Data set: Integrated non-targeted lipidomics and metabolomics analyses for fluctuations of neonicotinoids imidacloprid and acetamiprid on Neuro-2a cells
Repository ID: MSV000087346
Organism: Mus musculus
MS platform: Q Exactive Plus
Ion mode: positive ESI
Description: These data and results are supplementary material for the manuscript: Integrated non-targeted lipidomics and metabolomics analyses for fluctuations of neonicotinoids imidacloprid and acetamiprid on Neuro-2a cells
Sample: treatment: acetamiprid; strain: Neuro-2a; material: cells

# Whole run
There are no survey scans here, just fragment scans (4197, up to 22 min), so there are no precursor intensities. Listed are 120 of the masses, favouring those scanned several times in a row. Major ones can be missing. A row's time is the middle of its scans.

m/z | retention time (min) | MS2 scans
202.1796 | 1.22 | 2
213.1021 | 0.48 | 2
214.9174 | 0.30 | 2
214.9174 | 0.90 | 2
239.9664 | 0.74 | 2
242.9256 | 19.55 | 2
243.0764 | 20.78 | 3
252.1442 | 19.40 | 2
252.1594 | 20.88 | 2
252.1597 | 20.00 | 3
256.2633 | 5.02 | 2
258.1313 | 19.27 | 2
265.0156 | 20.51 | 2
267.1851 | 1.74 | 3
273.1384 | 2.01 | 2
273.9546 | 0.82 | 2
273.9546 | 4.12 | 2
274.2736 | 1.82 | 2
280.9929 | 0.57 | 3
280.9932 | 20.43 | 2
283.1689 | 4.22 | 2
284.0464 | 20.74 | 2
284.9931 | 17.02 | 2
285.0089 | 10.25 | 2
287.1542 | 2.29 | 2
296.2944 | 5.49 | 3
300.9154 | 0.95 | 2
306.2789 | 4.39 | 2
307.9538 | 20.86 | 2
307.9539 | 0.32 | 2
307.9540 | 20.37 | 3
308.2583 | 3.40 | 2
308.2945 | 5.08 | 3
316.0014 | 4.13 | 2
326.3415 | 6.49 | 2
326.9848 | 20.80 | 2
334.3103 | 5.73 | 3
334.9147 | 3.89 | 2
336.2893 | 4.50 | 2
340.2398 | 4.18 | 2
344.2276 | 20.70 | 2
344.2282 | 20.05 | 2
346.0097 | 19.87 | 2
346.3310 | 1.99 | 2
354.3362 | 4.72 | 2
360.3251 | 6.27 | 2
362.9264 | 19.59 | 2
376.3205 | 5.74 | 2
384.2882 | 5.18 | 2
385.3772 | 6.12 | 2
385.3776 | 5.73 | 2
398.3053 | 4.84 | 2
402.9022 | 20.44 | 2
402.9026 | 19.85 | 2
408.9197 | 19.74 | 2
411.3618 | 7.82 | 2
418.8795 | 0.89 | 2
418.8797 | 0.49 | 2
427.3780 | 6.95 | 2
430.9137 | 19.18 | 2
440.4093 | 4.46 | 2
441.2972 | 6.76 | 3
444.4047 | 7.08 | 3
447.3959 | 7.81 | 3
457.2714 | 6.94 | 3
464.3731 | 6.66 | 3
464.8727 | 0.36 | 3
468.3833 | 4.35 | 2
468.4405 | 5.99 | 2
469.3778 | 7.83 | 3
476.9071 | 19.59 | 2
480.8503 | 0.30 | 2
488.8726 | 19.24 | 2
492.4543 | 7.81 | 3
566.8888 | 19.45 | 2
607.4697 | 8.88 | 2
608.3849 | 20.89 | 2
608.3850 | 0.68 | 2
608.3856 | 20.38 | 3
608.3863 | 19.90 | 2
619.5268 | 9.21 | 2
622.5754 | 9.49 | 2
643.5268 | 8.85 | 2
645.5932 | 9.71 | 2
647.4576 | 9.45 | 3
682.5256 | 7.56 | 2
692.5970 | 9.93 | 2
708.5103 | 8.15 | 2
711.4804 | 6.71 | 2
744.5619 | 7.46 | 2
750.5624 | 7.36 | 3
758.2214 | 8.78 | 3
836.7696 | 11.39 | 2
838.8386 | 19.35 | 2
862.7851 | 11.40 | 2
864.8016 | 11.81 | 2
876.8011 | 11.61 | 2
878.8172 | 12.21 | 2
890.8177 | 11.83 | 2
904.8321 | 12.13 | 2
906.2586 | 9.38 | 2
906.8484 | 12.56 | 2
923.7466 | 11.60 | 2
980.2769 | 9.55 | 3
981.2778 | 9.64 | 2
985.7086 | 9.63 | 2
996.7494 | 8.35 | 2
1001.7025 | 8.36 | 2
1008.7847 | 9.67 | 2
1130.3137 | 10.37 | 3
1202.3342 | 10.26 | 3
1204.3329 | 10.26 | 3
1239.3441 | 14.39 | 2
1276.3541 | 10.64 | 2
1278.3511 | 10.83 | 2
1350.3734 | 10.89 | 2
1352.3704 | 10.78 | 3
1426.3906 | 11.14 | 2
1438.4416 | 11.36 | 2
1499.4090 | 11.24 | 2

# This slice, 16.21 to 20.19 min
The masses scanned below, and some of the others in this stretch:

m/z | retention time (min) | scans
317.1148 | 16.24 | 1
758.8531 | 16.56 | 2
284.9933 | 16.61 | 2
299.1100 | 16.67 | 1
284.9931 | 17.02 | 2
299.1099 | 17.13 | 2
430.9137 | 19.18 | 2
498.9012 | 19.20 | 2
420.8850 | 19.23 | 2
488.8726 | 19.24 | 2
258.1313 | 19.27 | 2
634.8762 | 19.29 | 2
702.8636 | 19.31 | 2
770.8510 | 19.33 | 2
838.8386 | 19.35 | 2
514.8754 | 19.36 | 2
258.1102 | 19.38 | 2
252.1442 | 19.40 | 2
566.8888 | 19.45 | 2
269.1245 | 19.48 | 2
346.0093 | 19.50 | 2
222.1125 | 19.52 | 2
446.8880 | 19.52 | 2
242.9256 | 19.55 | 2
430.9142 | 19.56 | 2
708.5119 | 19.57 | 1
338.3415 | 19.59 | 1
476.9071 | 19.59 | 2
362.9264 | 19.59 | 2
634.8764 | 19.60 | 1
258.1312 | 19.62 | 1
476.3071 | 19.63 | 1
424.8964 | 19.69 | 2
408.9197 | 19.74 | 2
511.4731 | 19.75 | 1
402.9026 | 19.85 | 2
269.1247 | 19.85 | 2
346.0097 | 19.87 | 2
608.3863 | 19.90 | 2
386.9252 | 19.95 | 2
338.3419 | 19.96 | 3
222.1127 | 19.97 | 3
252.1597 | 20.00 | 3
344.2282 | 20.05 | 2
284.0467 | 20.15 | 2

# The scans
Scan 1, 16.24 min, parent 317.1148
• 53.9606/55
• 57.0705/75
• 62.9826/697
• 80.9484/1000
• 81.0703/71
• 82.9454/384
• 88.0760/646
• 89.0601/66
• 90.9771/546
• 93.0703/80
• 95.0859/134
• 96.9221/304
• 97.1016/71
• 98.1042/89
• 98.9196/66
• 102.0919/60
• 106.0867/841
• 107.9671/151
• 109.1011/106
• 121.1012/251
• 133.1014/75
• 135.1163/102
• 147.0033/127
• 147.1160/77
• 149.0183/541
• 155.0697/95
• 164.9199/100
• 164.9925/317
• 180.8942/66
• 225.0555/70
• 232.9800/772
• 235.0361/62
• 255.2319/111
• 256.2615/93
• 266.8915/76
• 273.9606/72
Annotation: Fragments with one fitting formula: 133.1014 C10H13+, 121.1012 C9H13+, 109.1011 C8H13+, 106.0867 C4H12NO2+, 102.0919 C5H12NO+, 97.1016 C7H13+, 95.0859 C7H11+, 93.0703 C7H9+, 89.0601 C4H9O2+, 88.0760 C4H10NO+, 81.0703 C6H9+, 57.0705 C4H9+.

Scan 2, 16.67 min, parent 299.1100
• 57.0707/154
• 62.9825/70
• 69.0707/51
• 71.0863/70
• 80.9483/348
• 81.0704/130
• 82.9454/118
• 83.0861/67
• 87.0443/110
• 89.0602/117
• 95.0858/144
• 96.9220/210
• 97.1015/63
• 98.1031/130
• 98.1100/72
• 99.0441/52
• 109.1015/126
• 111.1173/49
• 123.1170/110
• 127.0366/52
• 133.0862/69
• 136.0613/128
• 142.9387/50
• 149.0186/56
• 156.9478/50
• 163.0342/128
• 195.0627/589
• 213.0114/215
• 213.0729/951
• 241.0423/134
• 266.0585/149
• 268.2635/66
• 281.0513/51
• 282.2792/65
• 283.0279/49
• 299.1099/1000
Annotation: C12H20NaO7+; most likely C12H20O7 as [M+Na]+. No structure assigned. Estimated probability 0.90.
Fragment ions: m/z 57.0707 C4H9+ | m/z 69.0707 C5H9+ | m/z 71.0863 C5H11+ | m/z 81.0704 C6H9+ | m/z 83.0861 C6H11+ | m/z 87.0443 C4H7O2+ | m/z 89.0602 C4H9O2+ | m/z 95.0858 C7H11+ | m/z 97.1015 C7H13+ | m/z 99.0441 C5H7O2+ | m/z 109.1015 C8H13+ (loss of C4H7NaO7) | m/z 111.1173 C8H15+ (loss of C4H5NaO7) | m/z 127.0366 C4H8NaO3+ (loss of C8H12O4) | m/z 133.0862 C6H13O3+ (loss of C6H7NaO4) | m/z 195.0627 C8H12NaO4+ (loss of C4H8O3) | m/z 213.0729 C8H14NaO5+ (loss of C4H6O2) | m/z 299.1099 C12H20NaO7+ (precursor)
Ranked candidates for C12H20O7 [M+Na]+: 0.15 3R-[3R-(3R-Hydroxybutyryloxy)-butyryloxy)buteric acid, CC(O)CC(=O)OC(C)CC(=O)OC(C)CC(=O)O | 0.85 not listed

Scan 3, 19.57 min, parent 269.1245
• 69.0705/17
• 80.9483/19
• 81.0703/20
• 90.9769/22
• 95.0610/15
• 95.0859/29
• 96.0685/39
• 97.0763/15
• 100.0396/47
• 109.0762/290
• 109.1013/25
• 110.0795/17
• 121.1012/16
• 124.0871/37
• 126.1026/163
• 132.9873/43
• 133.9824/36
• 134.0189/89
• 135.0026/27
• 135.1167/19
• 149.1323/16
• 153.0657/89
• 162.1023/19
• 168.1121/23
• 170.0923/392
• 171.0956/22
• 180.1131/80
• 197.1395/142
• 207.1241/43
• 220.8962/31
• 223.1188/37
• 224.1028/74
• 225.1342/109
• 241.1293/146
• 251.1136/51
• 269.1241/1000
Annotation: C11H17N4O4+; most likely C11H16N4O4 as [M+H]+. No structure assigned. Estimated probability 0.98. Class: Carboxylic acids and derivatives.
Fragment ions: m/z 69.0705 C5H9+ | m/z 81.0703 C6H9+ (loss of C5H8N4O4) | m/z 95.0859 C7H11+ (loss of C4H6N4O4) | m/z 100.0396 C4H6NO2+ (loss of C7H11N3O2) | m/z 109.0762 C6H9N2+ (loss of C5H8N2O4) | m/z 109.1013 C8H13+ (loss of C3H4N4O4) | m/z 124.0871 C6H10N3+ (loss of C5H7NO4) | m/z 126.1026 C6H12N3+ (loss of C5H5NO4) | m/z 153.0657 C7H9N2O2+ (loss of C4H8N2O2) | m/z 162.1023 C9H12N3+ (loss of C2H5NO4) | m/z 170.0923 C7H12N3O2+ (loss of C4H5NO2) | m/z 180.1131 C9H14N3O+ (loss of C2H3NO3) | m/z 197.1395 C9H17N4O+ (loss of C2O3) | m/z 207.1241 C10H15N4O+ (loss of CH2O3) | m/z 223.1188 C10H15N4O2+ (loss of CH2O2) | m/z 224.1028 C10H14N3O3+ (loss of CH3NO) | m/z 225.1342 C10H17N4O2+ (loss of CO2) | m/z 241.1293 C10H17N4O3+ (loss of CO) | m/z 251.1136 C11H15N4O3+ (loss of H2O) | m/z 269.1241 C11H17N4O4+ (precursor)
Ranked candidates for C11H16N4O4 [M+H]+: 0.23 Cn1cncc1CC(NC(=O)CCNC=O)C(=O)O (in silico) | 0.77 not listed

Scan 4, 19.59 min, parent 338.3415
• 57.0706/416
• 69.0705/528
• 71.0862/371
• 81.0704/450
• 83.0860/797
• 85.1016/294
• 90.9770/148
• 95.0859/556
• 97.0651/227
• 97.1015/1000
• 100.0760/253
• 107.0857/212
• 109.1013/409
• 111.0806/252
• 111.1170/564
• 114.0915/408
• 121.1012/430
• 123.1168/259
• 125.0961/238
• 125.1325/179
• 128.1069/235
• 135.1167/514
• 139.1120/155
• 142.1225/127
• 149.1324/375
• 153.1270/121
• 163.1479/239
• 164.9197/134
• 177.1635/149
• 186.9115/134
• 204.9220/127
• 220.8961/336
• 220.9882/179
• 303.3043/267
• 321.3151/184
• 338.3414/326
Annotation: Lipid FA 22:1 amide (C22H43NO, [M+H]+), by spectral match. The chain is known only by its carbons and double bonds. Class: fatty acid amide.
Fragment ions: m/z 57.0706 C4H9+ | m/z 69.0705 C5H9+ | m/z 71.0862 C5H11+ | m/z 81.0704 C6H9+ | m/z 83.0860 C6H11+ | m/z 85.1016 C6H13+ | m/z 95.0859 C7H11+ | m/z 97.0651 C6H9O+ | m/z 97.1015 C7H13+ | m/z 100.0760 C5H10NO+ | m/z 107.0857 C8H11+ | m/z 109.1013 C8H13+ | m/z 111.0806 C7H11O+ | m/z 111.1170 C8H15+ | m/z 114.0915 C6H12NO+ | m/z 121.1012 C9H13+ | m/z 125.0961 C8H13O+ | m/z 125.1325 C9H17+ | m/z 128.1069 C7H14NO+ | m/z 135.1167 C10H15+ | m/z 139.1120 C9H15O+ (loss of C13H29N) | m/z 142.1225 C8H16NO+ (loss of C14H28) | m/z 149.1324 C11H17+ | m/z 153.1270 C10H17O+ (loss of C12H27N) | m/z 163.1479 C12H19+ | m/z 177.1635 C13H21+ | m/z 303.3043 C22H39+ (loss of H2O + NH3) | m/z 321.3151 C22H41O+ (loss of NH3) | m/z 338.3414 C22H44NO+ (precursor)

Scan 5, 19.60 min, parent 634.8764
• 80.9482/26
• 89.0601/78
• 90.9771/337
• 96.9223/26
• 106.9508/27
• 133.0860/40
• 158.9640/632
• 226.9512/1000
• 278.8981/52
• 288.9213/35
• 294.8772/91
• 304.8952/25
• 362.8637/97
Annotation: Reads as salt cluster ion. Estimated probability 0.80.

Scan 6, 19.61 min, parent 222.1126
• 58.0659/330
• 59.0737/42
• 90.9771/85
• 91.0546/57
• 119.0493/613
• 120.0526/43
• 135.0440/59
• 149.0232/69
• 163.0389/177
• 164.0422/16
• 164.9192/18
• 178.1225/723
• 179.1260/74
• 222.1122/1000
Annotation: Ion formula C12H16NO3+; adduct and structure open. Estimated probability 1.00.
Fragment ions: m/z 58.0659 C3H8N+ (loss of C9H8O3) | m/z 91.0546 C7H7+ (loss of C5H9NO3) | m/z 119.0493 C8H7O+ (loss of C4H9NO2) | m/z 135.0440 C8H7O2+ (loss of C4H9NO) | m/z 149.0232 C8H5O3+ (loss of C4H11N) | m/z 163.0389 C9H7O3+ (loss of C3H9N) | m/z 178.1225 C11H16NO+ (loss of CO2) | m/z 222.1122 C12H16NO3+ (precursor)
Ranked candidates for C12H16NO3 [M]+: 0.09 C[N+](C)(C)CC(=O)c1ccc(C(=O)O)cc1 (in silico) | 0.07 C[N+](C)(C)C(C(=O)O)C(=O)c1ccccc1 (in silico) | 0.84 not listed

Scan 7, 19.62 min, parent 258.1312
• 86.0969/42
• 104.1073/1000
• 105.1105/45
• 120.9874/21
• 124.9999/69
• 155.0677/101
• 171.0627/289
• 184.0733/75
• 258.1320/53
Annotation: Ranked ion formulas (unconfirmed): C10H21NNaO5+ 0.09. Fragments with one fitting formula: 104.1073 C5H14NO+. Possible markers: 104.1073 (choline).

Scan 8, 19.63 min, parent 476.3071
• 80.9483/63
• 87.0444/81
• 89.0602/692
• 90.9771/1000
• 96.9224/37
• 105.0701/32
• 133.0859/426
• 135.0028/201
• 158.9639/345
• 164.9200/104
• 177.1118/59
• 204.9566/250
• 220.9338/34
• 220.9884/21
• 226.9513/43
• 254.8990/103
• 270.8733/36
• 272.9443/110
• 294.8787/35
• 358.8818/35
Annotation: Best ion formula, uncertain: C20H46NO11+. Some main peaks are unassigned, so the spectrum may be mixed.

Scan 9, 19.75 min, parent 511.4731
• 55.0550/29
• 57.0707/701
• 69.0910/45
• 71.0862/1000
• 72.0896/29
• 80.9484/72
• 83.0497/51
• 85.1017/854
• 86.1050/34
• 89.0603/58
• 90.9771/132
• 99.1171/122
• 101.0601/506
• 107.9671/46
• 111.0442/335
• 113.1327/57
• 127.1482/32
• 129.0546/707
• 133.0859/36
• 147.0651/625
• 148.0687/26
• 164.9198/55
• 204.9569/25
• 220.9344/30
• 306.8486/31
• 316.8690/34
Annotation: Ion formula C32H63O4+; adduct and structure open. Estimated probability 0.98. Class: Fatty Acyls.
Fragment ions: m/z 57.0707 C4H9+ | m/z 71.0862 C5H11+ | m/z 83.0497 C5H7O+ | m/z 85.1017 C6H13+ | m/z 99.1171 C7H15+ | m/z 101.0601 C5H9O2+ | m/z 111.0442 C6H7O2+ | m/z 113.1327 C8H17+ | m/z 129.0546 C6H9O3+ | m/z 147.0651 C6H11O4+

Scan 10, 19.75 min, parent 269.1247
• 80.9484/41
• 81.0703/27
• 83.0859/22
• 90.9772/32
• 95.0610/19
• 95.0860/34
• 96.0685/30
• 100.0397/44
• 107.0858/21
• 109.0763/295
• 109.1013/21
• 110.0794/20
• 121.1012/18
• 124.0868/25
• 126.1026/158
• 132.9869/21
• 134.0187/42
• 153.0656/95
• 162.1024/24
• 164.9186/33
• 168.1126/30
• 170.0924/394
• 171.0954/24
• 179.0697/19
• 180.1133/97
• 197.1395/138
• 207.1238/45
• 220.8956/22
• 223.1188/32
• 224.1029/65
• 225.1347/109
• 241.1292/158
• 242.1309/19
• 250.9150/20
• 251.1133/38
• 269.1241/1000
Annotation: C11H17N4O4+; most likely C11H16N4O4 as [M+H]+. No structure assigned. Estimated probability 0.98. Class: Carboxylic acids and derivatives.
Fragment ions: m/z 81.0703 C6H9+ (loss of C5H8N4O4) | m/z 83.0859 C6H11+ (loss of C5H6N4O4) | m/z 95.0610 C5H7N2+ (loss of C6H10N2O4) | m/z 95.0860 C7H11+ (loss of C4H6N4O4) | m/z 100.0397 C4H6NO2+ (loss of C7H11N3O2) | m/z 107.0858 C8H11+ (loss of C3H6N4O4) | m/z 109.0763 C6H9N2+ (loss of C5H8N2O4) | m/z 109.1013 C8H13+ (loss of C3H4N4O4) | m/z 121.1012 C9H13+ (loss of C2H4N4O4) | m/z 124.0868 C6H10N3+ (loss of C5H7NO4) | m/z 126.1026 C6H12N3+ (loss of C5H5NO4) | m/z 153.0656 C7H9N2O2+ (loss of C4H8N2O2) | m/z 162.1024 C9H12N3+ (loss of C2H5NO4) | m/z 168.1126 C8H14N3O+ (loss of C3H3NO3) | m/z 170.0924 C7H12N3O2+ (loss of C4H5NO2) | m/z 180.1133 C9H14N3O+ (loss of C2H3NO3) | m/z 197.1395 C9H17N4O+ (loss of C2O3) | m/z 207.1238 C10H15N4O+ (loss of CH2O3) | m/z 223.1188 C10H15N4O2+ (loss of CH2O2) | m/z 224.1029 C10H14N3O3+ (loss of CH3NO) | m/z 225.1347 C10H17N4O2+ (loss of CO2) | m/z 241.1292 C10H17N4O3+ (loss of CO) | m/z 269.1241 C11H17N4O4+ (precursor)
Ranked candidates for C11H16N4O4 [M+H]+: 0.23 Cn1cncc1CC(NC(=O)CCNC=O)C(=O)O (in silico) | 0.77 not listed

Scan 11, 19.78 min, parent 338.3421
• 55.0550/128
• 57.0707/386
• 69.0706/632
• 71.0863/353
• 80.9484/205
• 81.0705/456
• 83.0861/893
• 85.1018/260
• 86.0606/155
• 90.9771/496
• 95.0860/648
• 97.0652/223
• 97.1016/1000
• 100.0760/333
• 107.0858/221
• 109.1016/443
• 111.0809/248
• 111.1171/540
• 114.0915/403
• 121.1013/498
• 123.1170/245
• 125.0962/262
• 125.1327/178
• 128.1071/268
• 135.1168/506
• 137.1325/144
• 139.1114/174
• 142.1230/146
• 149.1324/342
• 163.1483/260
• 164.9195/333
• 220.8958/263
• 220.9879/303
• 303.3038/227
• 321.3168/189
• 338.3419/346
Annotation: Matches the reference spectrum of FA 22:1 amide: C22H43NO, ion [M+H]+. Belongs to fatty acid amide.
Fragment ions: m/z 57.0707 C4H9+ | m/z 69.0706 C5H9+ | m/z 71.0863 C5H11+ | m/z 81.0705 C6H9+ | m/z 83.0861 C6H11+ | m/z 85.1018 C6H13+ | m/z 86.0606 C4H8NO+ | m/z 95.0860 C7H11+ | m/z 97.0652 C6H9O+ | m/z 97.1016 C7H13+ | m/z 100.0760 C5H10NO+ | m/z 107.0858 C8H11+ | m/z 109.1016 C8H13+ | m/z 111.0809 C7H11O+ | m/z 111.1171 C8H15+ | m/z 114.0915 C6H12NO+ | m/z 121.1013 C9H13+ | m/z 125.0962 C8H13O+ | m/z 125.1327 C9H17+ | m/z 128.1071 C7H14NO+ | m/z 135.1168 C10H15+ | m/z 137.1325 C10H17+ | m/z 139.1114 C9H15O+ (loss of C13H29N) | m/z 142.1230 C8H16NO+ (loss of C14H28) | m/z 149.1324 C11H17+ | m/z 163.1483 C12H19+ | m/z 321.3168 C22H41O+ (loss of NH3) | m/z 338.3419 C22H44NO+ (precursor)

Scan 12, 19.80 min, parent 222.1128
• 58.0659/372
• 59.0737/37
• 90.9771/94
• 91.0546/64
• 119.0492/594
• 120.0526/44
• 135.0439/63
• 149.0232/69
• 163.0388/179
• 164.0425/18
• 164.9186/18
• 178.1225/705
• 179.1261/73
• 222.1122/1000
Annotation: Ion formula C12H16NO3+; adduct and structure open. Estimated probability 1.00.
Fragment ions: m/z 58.0659 C3H8N+ (loss of C9H8O3) | m/z 91.0546 C7H7+ (loss of C5H9NO3) | m/z 119.0492 C8H7O+ (loss of C4H9NO2) | m/z 135.0439 C8H7O2+ (loss of C4H9NO) | m/z 149.0232 C8H5O3+ (loss of C4H11N) | m/z 163.0388 C9H7O3+ (loss of C3H9N) | m/z 178.1225 C11H16NO+ (loss of CO2) | m/z 222.1122 C12H16NO3+ (precursor)
Ranked candidates for C12H16NO3 [M]+: 0.09 C[N+](C)(C)CC(=O)c1ccc(C(=O)O)cc1 (in silico) | 0.07 C[N+](C)(C)C(C(=O)O)C(=O)c1ccccc1 (in silico) | 0.84 not listed

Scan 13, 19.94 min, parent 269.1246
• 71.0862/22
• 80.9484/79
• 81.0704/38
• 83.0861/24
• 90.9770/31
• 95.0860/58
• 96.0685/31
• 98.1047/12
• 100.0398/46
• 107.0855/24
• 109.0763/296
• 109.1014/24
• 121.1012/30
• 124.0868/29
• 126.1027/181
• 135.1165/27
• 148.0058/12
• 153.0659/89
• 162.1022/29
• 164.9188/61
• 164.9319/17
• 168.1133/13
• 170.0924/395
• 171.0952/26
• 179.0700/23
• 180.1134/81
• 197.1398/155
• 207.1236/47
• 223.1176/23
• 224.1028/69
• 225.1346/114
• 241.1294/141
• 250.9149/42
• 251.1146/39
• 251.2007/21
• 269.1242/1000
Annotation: C11H17N4O4+; most likely C11H16N4O4 as [M+H]+. No structure assigned. Estimated probability 0.97. Class: Carboxylic acids and derivatives.
Fragment ions: m/z 71.0862 C5H11+ (loss of C6H6N4O4) | m/z 81.0704 C6H9+ (loss of C5H8N4O4) | m/z 83.0861 C6H11+ (loss of C5H6N4O4) | m/z 95.0860 C7H11+ (loss of C4H6N4O4) | m/z 100.0398 C4H6NO2+ (loss of C7H11N3O2) | m/z 107.0855 C8H11+ (loss of C3H6N4O4) | m/z 109.0763 C6H9N2+ (loss of C5H8N2O4) | m/z 109.1014 C8H13+ (loss of C3H4N4O4) | m/z 121.1012 C9H13+ (loss of C2H4N4O4) | m/z 124.0868 C6H10N3+ (loss of C5H7NO4) | m/z 126.1027 C6H12N3+ (loss of C5H5NO4) | m/z 153.0659 C7H9N2O2+ (loss of C4H8N2O2) | m/z 162.1022 C9H12N3+ (loss of C2H5NO4) | m/z 170.0924 C7H12N3O2+ (loss of C4H5NO2) | m/z 180.1134 C9H14N3O+ (loss of C2H3NO3) | m/z 197.1398 C9H17N4O+ (loss of C2O3) | m/z 207.1236 C10H15N4O+ (loss of CH2O3) | m/z 224.1028 C10H14N3O3+ (loss of CH3NO) | m/z 225.1346 C10H17N4O2+ (loss of CO2) | m/z 241.1294 C10H17N4O3+ (loss of CO) | m/z 251.1146 C11H15N4O3+ (loss of H2O) | m/z 269.1242 C11H17N4O4+ (precursor)
Ranked candidates for C11H16N4O4 [M+H]+: 0.23 Cn1cncc1CC(NC(=O)CCNC=O)C(=O)O (in silico) | 0.77 not listed

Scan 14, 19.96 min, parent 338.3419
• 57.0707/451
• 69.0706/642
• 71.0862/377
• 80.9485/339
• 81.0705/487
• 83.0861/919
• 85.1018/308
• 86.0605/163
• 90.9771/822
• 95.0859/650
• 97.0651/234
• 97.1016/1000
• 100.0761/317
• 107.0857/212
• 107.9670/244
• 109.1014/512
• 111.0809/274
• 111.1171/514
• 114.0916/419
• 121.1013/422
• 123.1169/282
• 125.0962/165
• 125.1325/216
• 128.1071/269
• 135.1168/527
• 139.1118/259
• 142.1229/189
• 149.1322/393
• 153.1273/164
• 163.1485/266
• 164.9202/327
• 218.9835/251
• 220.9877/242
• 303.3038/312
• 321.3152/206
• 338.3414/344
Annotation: Ion formula C22H44NO+; adduct and structure open. Estimated probability 1.00. Class: Fatty Acyls.
Fragment ions: m/z 57.0707 C4H9+ | m/z 69.0706 C5H9+ | m/z 71.0862 C5H11+ | m/z 81.0705 C6H9+ | m/z 83.0861 C6H11+ | m/z 85.1018 C6H13+ | m/z 86.0605 C4H8NO+ | m/z 95.0859 C7H11+ | m/z 97.0651 C6H9O+ | m/z 97.1016 C7H13+ | m/z 100.0761 C5H10NO+ | m/z 107.0857 C8H11+ | m/z 109.1014 C8H13+ | m/z 111.0809 C7H11O+ | m/z 111.1171 C8H15+ | m/z 114.0916 C6H12NO+ | m/z 121.1013 C9H13+ | m/z 125.0962 C8H13O+ | m/z 125.1325 C9H17+ | m/z 128.1071 C7H14NO+ | m/z 135.1168 C10H15+ | m/z 139.1118 C9H15O+ (loss of C13H29N) | m/z 142.1229 C8H16NO+ (loss of C14H28) | m/z 149.1322 C11H17+ | m/z 153.1273 C10H17O+ (loss of C12H27N) | m/z 163.1485 C12H19+ | m/z 321.3152 C22H41O+ (loss of NH3) | m/z 338.3414 C22H44NO+ (precursor)

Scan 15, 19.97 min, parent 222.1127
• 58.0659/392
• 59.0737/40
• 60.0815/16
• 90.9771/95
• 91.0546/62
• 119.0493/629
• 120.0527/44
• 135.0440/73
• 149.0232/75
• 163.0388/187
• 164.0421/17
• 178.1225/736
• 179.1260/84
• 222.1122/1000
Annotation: Ion formula C12H16NO3+; adduct and structure open. Estimated probability 1.00.
Fragment ions: m/z 58.0659 C3H8N+ (loss of C9H8O3) | m/z 91.0546 C7H7+ (loss of C5H9NO3) | m/z 119.0493 C8H7O+ (loss of C4H9NO2) | m/z 135.0440 C8H7O2+ (loss of C4H9NO) | m/z 149.0232 C8H5O3+ (loss of C4H11N) | m/z 163.0388 C9H7O3+ (loss of C3H9N) | m/z 178.1225 C11H16NO+ (loss of CO2) | m/z 222.1122 C12H16NO3+ (precursor)
Ranked candidates for C12H16NO3 [M]+: 0.09 C[N+](C)(C)CC(=O)c1ccc(C(=O)O)cc1 (in silico) | 0.07 C[N+](C)(C)C(C(=O)O)C(=O)c1ccccc1 (in silico) | 0.84 not listed

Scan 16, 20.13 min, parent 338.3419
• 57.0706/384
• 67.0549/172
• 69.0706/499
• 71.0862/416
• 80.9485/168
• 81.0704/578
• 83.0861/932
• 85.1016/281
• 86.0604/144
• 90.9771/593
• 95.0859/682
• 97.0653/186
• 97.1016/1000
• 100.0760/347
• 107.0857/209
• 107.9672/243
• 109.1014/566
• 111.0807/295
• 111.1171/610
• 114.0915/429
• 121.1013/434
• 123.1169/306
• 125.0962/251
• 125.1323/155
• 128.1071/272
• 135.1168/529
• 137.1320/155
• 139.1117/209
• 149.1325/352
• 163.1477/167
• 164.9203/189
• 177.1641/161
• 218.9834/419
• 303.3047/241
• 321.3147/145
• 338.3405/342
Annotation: FA 22:1 amide, C22H43NO, [M+H]+ (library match). (fatty acid amide).
Fragment ions: m/z 57.0706 C4H9+ | m/z 67.0549 C5H7+ | m/z 69.0706 C5H9+ | m/z 71.0862 C5H11+ | m/z 81.0704 C6H9+ | m/z 83.0861 C6H11+ | m/z 85.1016 C6H13+ | m/z 86.0604 C4H8NO+ | m/z 95.0859 C7H11+ | m/z 97.0653 C6H9O+ | m/z 97.1016 C7H13+ | m/z 100.0760 C5H10NO+ | m/z 107.0857 C8H11+ | m/z 109.1014 C8H13+ | m/z 111.0807 C7H11O+ | m/z 111.1171 C8H15+ | m/z 114.0915 C6H12NO+ | m/z 121.1013 C9H13+ | m/z 125.0962 C8H13O+ | m/z 125.1323 C9H17+ | m/z 128.1071 C7H14NO+ | m/z 135.1168 C10H15+ | m/z 137.1320 C10H17+ | m/z 139.1117 C9H15O+ (loss of C13H29N) | m/z 149.1325 C11H17+ | m/z 163.1477 C12H19+ | m/z 177.1641 C13H21+ | m/z 303.3047 C22H39+ (loss of H2O + NH3) | m/z 321.3147 C22H41O+ (loss of NH3) | m/z 338.3405 C22H44NO+ (precursor)

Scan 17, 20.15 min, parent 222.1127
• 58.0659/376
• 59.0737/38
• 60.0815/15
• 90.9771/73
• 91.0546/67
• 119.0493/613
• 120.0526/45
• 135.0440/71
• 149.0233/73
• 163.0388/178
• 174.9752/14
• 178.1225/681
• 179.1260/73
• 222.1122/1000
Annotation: Ion formula C12H16NO3+; adduct and structure open. Estimated probability 1.00.
Fragment ions: m/z 58.0659 C3H8N+ (loss of C9H8O3) | m/z 91.0546 C7H7+ (loss of C5H9NO3) | m/z 119.0493 C8H7O+ (loss of C4H9NO2) | m/z 135.0440 C8H7O2+ (loss of C4H9NO) | m/z 149.0233 C8H5O3+ (loss of C4H11N) | m/z 163.0388 C9H7O3+ (loss of C3H9N) | m/z 178.1225 C11H16NO+ (loss of CO2) | m/z 222.1122 C12H16NO3+ (precursor)
Ranked candidates for C12H16NO3 [M]+: 0.09 C[N+](C)(C)CC(=O)c1ccc(C(=O)O)cc1 (in silico) | 0.07 C[N+](C)(C)C(C(=O)O)C(=O)c1ccccc1 (in silico) | 0.84 not listed

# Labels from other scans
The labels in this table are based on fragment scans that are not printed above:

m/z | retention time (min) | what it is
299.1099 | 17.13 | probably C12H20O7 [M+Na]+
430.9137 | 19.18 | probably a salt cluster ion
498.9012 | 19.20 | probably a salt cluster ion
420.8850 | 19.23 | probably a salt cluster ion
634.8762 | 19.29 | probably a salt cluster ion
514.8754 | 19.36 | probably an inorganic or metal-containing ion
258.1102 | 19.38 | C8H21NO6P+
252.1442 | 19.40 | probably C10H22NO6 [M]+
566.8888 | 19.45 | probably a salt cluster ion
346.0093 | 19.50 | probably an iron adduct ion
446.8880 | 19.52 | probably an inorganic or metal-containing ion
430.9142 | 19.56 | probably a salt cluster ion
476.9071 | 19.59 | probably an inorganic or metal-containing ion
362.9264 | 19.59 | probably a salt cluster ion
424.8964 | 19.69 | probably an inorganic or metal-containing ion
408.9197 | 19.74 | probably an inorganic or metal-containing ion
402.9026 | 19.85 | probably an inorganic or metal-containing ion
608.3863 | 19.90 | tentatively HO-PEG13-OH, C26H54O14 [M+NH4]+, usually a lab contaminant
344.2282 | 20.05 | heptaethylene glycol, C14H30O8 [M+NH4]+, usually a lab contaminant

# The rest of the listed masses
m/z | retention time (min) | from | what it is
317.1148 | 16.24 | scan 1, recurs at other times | unknown (perhaps background, or a peak's tail)
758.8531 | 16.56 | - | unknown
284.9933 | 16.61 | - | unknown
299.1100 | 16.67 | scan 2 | probably C12H20O7 [M+Na]+
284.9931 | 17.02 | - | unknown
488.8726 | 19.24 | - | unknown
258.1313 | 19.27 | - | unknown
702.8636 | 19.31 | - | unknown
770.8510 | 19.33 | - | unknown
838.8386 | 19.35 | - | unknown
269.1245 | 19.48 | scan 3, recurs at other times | probably C11H16N4O4 [M+H]+ (perhaps background, or a peak's tail)
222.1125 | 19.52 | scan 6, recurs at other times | C12H16NO3+ (perhaps background, or a peak's tail)
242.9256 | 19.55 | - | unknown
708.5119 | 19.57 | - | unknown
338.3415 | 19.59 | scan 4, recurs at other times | putatively FA 22:1 amide, C22H43NO [M+H]+, usually a lab contaminant (perhaps background, or a peak's tail)
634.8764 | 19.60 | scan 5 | probably a salt cluster ion
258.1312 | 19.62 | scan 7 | unknown
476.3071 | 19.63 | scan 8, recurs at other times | tentatively C20H46NO11+ (the spectrum may be mixed) (perhaps background, or a peak's tail)
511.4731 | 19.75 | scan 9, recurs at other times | C32H63O4+ (perhaps background, or a peak's tail)
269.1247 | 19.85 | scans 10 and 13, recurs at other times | probably C11H16N4O4 [M+H]+ (perhaps background, or a peak's tail)
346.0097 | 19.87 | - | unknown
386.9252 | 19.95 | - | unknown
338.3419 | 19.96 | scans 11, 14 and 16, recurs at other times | putatively FA 22:1 amide, C22H43NO [M+H]+, usually a lab contaminant (perhaps background, or a peak's tail)
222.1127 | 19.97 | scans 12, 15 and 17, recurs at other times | C12H16NO3+ (perhaps background, or a peak's tail)
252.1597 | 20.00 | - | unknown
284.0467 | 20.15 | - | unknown